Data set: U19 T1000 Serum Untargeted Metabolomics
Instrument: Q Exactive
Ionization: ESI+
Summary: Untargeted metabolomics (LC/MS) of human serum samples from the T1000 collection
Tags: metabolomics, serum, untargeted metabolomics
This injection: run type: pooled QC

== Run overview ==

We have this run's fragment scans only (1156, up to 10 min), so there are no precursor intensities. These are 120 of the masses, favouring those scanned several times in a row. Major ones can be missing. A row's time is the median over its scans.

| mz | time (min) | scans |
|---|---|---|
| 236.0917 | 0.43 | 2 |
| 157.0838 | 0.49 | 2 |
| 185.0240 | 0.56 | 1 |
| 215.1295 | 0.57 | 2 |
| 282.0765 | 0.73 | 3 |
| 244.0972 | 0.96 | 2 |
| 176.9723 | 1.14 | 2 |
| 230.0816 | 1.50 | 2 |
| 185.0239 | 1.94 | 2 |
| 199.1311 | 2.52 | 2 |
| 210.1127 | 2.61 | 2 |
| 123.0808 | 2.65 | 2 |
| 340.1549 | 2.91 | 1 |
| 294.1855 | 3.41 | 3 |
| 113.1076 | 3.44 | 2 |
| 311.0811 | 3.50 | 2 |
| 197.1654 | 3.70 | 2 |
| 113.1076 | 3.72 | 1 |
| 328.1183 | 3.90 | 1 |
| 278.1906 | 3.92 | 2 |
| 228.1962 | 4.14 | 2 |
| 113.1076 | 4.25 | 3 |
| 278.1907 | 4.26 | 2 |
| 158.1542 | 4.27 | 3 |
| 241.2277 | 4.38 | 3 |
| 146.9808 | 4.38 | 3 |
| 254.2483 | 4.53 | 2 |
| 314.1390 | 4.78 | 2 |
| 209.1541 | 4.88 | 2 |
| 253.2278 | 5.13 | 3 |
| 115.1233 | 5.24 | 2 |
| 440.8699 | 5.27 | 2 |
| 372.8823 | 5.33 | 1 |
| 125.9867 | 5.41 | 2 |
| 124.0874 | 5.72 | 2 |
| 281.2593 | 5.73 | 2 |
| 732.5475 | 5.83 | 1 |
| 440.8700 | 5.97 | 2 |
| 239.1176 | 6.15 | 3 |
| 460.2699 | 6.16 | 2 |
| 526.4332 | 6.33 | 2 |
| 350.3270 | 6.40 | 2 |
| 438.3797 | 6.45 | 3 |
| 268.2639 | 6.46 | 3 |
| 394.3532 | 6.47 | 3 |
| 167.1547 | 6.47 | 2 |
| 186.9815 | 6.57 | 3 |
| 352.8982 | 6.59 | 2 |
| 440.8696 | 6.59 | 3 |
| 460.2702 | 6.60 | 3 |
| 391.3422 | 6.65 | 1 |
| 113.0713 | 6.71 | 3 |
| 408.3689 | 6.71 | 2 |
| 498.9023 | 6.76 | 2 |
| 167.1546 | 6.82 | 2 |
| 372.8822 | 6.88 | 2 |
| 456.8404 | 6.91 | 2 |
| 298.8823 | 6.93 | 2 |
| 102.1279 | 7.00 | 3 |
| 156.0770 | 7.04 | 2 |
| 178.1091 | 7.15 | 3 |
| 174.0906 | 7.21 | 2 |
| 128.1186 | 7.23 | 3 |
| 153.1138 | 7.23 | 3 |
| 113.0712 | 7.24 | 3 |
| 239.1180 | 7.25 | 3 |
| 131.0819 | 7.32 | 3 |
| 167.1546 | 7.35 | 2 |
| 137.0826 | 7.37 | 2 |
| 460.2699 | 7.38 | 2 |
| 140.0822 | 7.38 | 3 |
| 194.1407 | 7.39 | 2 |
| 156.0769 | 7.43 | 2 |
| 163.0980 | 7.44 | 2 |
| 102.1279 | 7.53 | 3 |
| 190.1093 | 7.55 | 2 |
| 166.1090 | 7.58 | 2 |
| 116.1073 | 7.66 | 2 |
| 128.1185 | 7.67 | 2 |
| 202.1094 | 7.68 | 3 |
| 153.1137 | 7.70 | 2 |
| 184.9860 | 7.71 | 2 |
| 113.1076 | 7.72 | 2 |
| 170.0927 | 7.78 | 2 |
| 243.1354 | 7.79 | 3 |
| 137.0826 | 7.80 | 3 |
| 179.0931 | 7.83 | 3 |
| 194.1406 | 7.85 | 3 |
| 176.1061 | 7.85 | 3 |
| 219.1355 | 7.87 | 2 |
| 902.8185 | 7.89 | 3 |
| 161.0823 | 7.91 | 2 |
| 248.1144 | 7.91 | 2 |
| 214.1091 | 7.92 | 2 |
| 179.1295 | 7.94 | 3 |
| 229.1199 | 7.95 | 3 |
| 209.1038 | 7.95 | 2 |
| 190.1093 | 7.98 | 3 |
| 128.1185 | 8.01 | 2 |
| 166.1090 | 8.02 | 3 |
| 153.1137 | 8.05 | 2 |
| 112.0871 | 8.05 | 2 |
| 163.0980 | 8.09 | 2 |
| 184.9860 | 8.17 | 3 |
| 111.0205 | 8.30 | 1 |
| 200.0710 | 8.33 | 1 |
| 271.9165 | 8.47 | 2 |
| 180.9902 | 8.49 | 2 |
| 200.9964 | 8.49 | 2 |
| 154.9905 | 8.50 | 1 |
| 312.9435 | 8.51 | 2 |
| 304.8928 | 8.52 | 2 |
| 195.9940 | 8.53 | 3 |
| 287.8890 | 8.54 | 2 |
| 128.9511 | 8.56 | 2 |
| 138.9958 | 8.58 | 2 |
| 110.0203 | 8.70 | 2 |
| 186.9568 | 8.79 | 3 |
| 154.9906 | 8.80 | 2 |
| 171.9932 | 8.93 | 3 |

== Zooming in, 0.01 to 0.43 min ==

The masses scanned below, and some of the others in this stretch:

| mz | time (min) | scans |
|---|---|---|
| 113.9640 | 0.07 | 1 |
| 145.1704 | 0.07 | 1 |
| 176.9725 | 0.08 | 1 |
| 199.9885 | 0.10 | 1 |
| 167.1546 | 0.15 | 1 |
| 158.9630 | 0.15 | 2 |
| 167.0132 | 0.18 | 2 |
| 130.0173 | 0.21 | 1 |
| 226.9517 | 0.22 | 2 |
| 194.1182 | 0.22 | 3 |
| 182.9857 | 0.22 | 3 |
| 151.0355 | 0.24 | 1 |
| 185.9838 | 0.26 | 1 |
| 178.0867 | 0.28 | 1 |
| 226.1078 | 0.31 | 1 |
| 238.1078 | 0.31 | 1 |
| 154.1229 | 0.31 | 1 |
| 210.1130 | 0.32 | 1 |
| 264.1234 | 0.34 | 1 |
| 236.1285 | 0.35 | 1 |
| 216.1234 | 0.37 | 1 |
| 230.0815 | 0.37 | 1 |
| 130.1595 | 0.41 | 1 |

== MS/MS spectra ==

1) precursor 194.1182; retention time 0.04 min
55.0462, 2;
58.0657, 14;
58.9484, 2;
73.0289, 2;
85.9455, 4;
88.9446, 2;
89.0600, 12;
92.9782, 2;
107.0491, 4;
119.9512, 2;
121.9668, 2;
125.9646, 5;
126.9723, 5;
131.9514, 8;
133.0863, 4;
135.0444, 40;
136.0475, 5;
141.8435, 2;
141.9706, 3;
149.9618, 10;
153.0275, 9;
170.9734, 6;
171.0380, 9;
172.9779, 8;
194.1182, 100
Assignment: Ion formula probably C11H16NO2+.

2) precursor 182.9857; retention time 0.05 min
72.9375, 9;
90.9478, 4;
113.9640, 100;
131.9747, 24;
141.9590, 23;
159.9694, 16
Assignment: Likely inorganic or metal-containing ion.

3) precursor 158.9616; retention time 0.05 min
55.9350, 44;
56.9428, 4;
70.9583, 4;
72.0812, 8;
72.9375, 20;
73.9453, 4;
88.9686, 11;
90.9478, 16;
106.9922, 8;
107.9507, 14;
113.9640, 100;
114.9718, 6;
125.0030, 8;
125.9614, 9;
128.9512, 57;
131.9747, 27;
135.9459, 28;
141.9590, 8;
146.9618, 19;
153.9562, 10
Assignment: Likely salt cluster ion.

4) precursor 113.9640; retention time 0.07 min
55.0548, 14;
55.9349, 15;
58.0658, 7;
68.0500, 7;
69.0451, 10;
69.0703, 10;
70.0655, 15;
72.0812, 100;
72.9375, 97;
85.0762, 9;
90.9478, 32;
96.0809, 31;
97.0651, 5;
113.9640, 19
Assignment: Probably not a sample metabolite as such: iron adduct ion, FeC2H4NO+. This scan alone may not settle the call.

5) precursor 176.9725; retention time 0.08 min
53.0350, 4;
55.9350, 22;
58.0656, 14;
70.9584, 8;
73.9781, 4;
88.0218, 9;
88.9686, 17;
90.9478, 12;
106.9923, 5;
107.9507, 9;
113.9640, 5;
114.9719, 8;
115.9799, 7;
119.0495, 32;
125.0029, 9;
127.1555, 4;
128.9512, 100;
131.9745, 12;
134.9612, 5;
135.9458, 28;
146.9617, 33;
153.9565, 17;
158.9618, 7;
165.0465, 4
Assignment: Likely inorganic or metal-containing ion.

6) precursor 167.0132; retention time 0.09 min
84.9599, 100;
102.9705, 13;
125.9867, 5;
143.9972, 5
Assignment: Likely inorganic or metal-containing ion.

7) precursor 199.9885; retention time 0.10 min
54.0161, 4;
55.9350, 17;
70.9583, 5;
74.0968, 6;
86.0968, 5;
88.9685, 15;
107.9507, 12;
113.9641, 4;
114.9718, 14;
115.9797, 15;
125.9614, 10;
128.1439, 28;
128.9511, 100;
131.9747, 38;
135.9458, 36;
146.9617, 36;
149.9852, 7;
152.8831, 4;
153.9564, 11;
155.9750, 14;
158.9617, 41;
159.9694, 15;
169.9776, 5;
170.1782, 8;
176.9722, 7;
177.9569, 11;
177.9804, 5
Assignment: Likely inorganic or metal-containing ion.

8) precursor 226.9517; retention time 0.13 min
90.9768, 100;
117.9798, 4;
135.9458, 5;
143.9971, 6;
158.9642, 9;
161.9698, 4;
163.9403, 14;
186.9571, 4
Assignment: Likely salt cluster ion.

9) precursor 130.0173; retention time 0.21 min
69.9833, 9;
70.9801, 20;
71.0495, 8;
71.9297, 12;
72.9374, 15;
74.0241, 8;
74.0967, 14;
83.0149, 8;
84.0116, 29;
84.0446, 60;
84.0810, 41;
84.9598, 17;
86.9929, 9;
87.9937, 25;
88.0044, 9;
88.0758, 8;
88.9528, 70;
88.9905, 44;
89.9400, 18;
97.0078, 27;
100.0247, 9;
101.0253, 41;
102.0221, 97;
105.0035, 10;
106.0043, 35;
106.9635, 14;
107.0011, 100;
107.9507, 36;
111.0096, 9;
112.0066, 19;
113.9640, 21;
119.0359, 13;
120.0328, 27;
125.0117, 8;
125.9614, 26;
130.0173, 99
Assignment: Losses from the precursor: H2O to 112.0066, CO to 102.0221, C2H7N to 84.9598, CH2O2 to 84.0116. No confident formula. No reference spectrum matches.

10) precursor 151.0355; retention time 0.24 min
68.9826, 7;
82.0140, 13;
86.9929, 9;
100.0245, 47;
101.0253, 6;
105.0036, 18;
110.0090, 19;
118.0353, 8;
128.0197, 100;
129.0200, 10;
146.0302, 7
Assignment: Probably not a sample metabolite as such: magnesium adduct ion, MgC5H7N2O2+.

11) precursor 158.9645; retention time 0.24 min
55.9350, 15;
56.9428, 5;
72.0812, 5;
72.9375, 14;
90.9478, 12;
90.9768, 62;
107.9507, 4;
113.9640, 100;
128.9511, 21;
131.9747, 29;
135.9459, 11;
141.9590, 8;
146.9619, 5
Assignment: Likely salt cluster ion.

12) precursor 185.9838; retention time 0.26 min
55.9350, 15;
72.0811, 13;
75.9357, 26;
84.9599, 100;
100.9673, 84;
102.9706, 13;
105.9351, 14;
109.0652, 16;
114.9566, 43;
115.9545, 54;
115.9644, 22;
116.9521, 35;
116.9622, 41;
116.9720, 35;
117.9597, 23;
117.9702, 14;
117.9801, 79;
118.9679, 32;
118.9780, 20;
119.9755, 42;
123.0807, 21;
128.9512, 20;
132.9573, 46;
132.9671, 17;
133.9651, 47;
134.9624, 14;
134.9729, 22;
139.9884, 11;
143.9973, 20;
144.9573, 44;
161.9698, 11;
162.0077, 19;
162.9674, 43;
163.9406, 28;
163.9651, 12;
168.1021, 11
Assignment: Likely inorganic or metal-containing ion.

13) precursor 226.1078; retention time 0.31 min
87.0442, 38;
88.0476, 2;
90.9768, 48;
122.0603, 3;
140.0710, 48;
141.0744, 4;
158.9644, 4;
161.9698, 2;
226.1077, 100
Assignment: Ion formula probably C11H16NO4+. This ion alone may not settle the call.
Peak assignments:
  m/z 87.0442 C4H7O2+
  m/z 122.0603 C7H8NO+
  m/z 140.0710 C7H10NO2+ (loss of C4H6O2)
  m/z 226.1077 C11H16NO4+ (precursor)

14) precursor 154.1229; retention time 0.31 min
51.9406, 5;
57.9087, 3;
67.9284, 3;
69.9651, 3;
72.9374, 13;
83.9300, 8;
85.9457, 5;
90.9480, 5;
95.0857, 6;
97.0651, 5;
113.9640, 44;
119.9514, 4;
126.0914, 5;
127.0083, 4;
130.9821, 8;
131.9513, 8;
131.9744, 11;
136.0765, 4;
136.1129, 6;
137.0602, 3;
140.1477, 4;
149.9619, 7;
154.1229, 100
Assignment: Likely inorganic or metal-containing ion.

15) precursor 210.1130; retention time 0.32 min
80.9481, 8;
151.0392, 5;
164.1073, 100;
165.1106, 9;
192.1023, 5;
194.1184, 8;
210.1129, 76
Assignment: Likely formula C11H15NO3 ([M+H]+, ion C11H16NO3+).
Peak assignments:
  m/z 151.0392 C8H7O3+ (loss of C3H9N)
  m/z 164.1073 C10H14NO+ (loss of CH2O2)
  m/z 192.1023 C11H14NO2+ (loss of H2O)
  m/z 210.1129 C11H16NO3+ (precursor)

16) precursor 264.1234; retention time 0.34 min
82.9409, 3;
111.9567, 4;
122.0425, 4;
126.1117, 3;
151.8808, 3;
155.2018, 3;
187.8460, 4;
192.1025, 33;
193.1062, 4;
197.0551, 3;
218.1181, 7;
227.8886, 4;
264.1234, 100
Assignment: Composition C14H18NO4+; not identified further.
Peak assignments:
  m/z 192.1025 C11H14NO2+ (loss of C3H4O2)
  m/z 218.1181 C13H16NO2+ (loss of CH2O2)
  m/z 264.1234 C14H18NO4+ (precursor)

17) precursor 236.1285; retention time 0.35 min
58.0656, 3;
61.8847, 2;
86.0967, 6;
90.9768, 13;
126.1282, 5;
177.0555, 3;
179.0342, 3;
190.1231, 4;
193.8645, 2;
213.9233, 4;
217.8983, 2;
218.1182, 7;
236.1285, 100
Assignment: Ion formula probably C13H18NO3+. The call may need more than this one scan.

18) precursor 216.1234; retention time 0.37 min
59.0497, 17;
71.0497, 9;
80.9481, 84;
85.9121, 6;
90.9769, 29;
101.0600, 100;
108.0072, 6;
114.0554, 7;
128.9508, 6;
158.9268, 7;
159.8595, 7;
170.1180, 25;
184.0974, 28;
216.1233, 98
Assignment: Tentatively 1-(4-methoxy-4-oxobutyl)pyrrolidine-2-carboxylic acid, COC(=O)CCCN1CCCC1C(=O)O (C10H17NO4, [M+H]+). Likely class: Carboxylic acids and derivatives.
Peak assignments:
  m/z 59.0497 C3H7O+
  m/z 71.0497 C4H7O+
  m/z 101.0600 C5H9O2+
  m/z 114.0554 C5H8NO2+
  m/z 170.1180 C9H16NO2+ (loss of CH2O2)
  m/z 184.0974 C9H14NO3+ (loss of CH4O)
  m/z 216.1233 C10H18NO4+ (precursor)
Candidates for C10H17NO4 [M+H]+, with the chance of each:
  1-(4-methoxy-4-oxobutyl)pyrrolidine-2-carboxylic acid, COC(=O)CCCN1CCCC1C(=O)O, p=0.63
  none of these, p=0.37

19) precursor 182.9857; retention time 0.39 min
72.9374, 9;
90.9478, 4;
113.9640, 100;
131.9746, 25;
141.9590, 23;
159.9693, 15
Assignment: Likely inorganic or metal-containing ion.

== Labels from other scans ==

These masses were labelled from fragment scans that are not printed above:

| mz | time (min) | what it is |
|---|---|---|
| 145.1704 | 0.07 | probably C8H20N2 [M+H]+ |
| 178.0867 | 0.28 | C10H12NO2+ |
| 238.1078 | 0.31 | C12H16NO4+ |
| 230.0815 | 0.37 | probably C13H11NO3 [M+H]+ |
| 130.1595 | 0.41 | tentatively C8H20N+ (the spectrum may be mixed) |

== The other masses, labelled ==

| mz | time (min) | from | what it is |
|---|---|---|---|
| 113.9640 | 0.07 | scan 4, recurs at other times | probably an iron adduct ion (perhaps background, or a peak's tail) |
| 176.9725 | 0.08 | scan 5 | probably an inorganic or metal-containing ion |
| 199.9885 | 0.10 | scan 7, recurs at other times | probably an inorganic or metal-containing ion (perhaps background, or a peak's tail) |
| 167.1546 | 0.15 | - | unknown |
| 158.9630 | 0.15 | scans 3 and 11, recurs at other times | probably a salt cluster ion (perhaps background, or a peak's tail) |
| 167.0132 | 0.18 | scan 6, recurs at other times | probably an inorganic or metal-containing ion (perhaps background, or a peak's tail) |
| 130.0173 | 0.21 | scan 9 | unknown |
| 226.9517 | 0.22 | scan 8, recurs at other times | probably a salt cluster ion (perhaps background, or a peak's tail) |
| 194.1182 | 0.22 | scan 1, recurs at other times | tentatively C11H16NO2+ (perhaps background, or a peak's tail) |
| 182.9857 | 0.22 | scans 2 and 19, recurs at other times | probably an inorganic or metal-containing ion (perhaps background, or a peak's tail) |
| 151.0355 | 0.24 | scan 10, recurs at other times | probably a magnesium adduct ion (perhaps background, or a peak's tail) |
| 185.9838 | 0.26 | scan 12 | probably an inorganic or metal-containing ion |
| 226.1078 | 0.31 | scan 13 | tentatively C11H16NO4+ |
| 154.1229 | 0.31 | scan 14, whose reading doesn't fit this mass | unknown |
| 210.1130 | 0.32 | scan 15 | probably C11H15NO3 [M+H]+ |
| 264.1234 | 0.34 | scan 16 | C14H18NO4+ |
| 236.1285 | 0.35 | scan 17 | tentatively C13H18NO3+ |
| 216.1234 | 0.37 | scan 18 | tentatively 1-(4-methoxy-4-oxobutyl)pyrrolidine-2-carboxylic acid, C10H17NO4 [M+H]+ |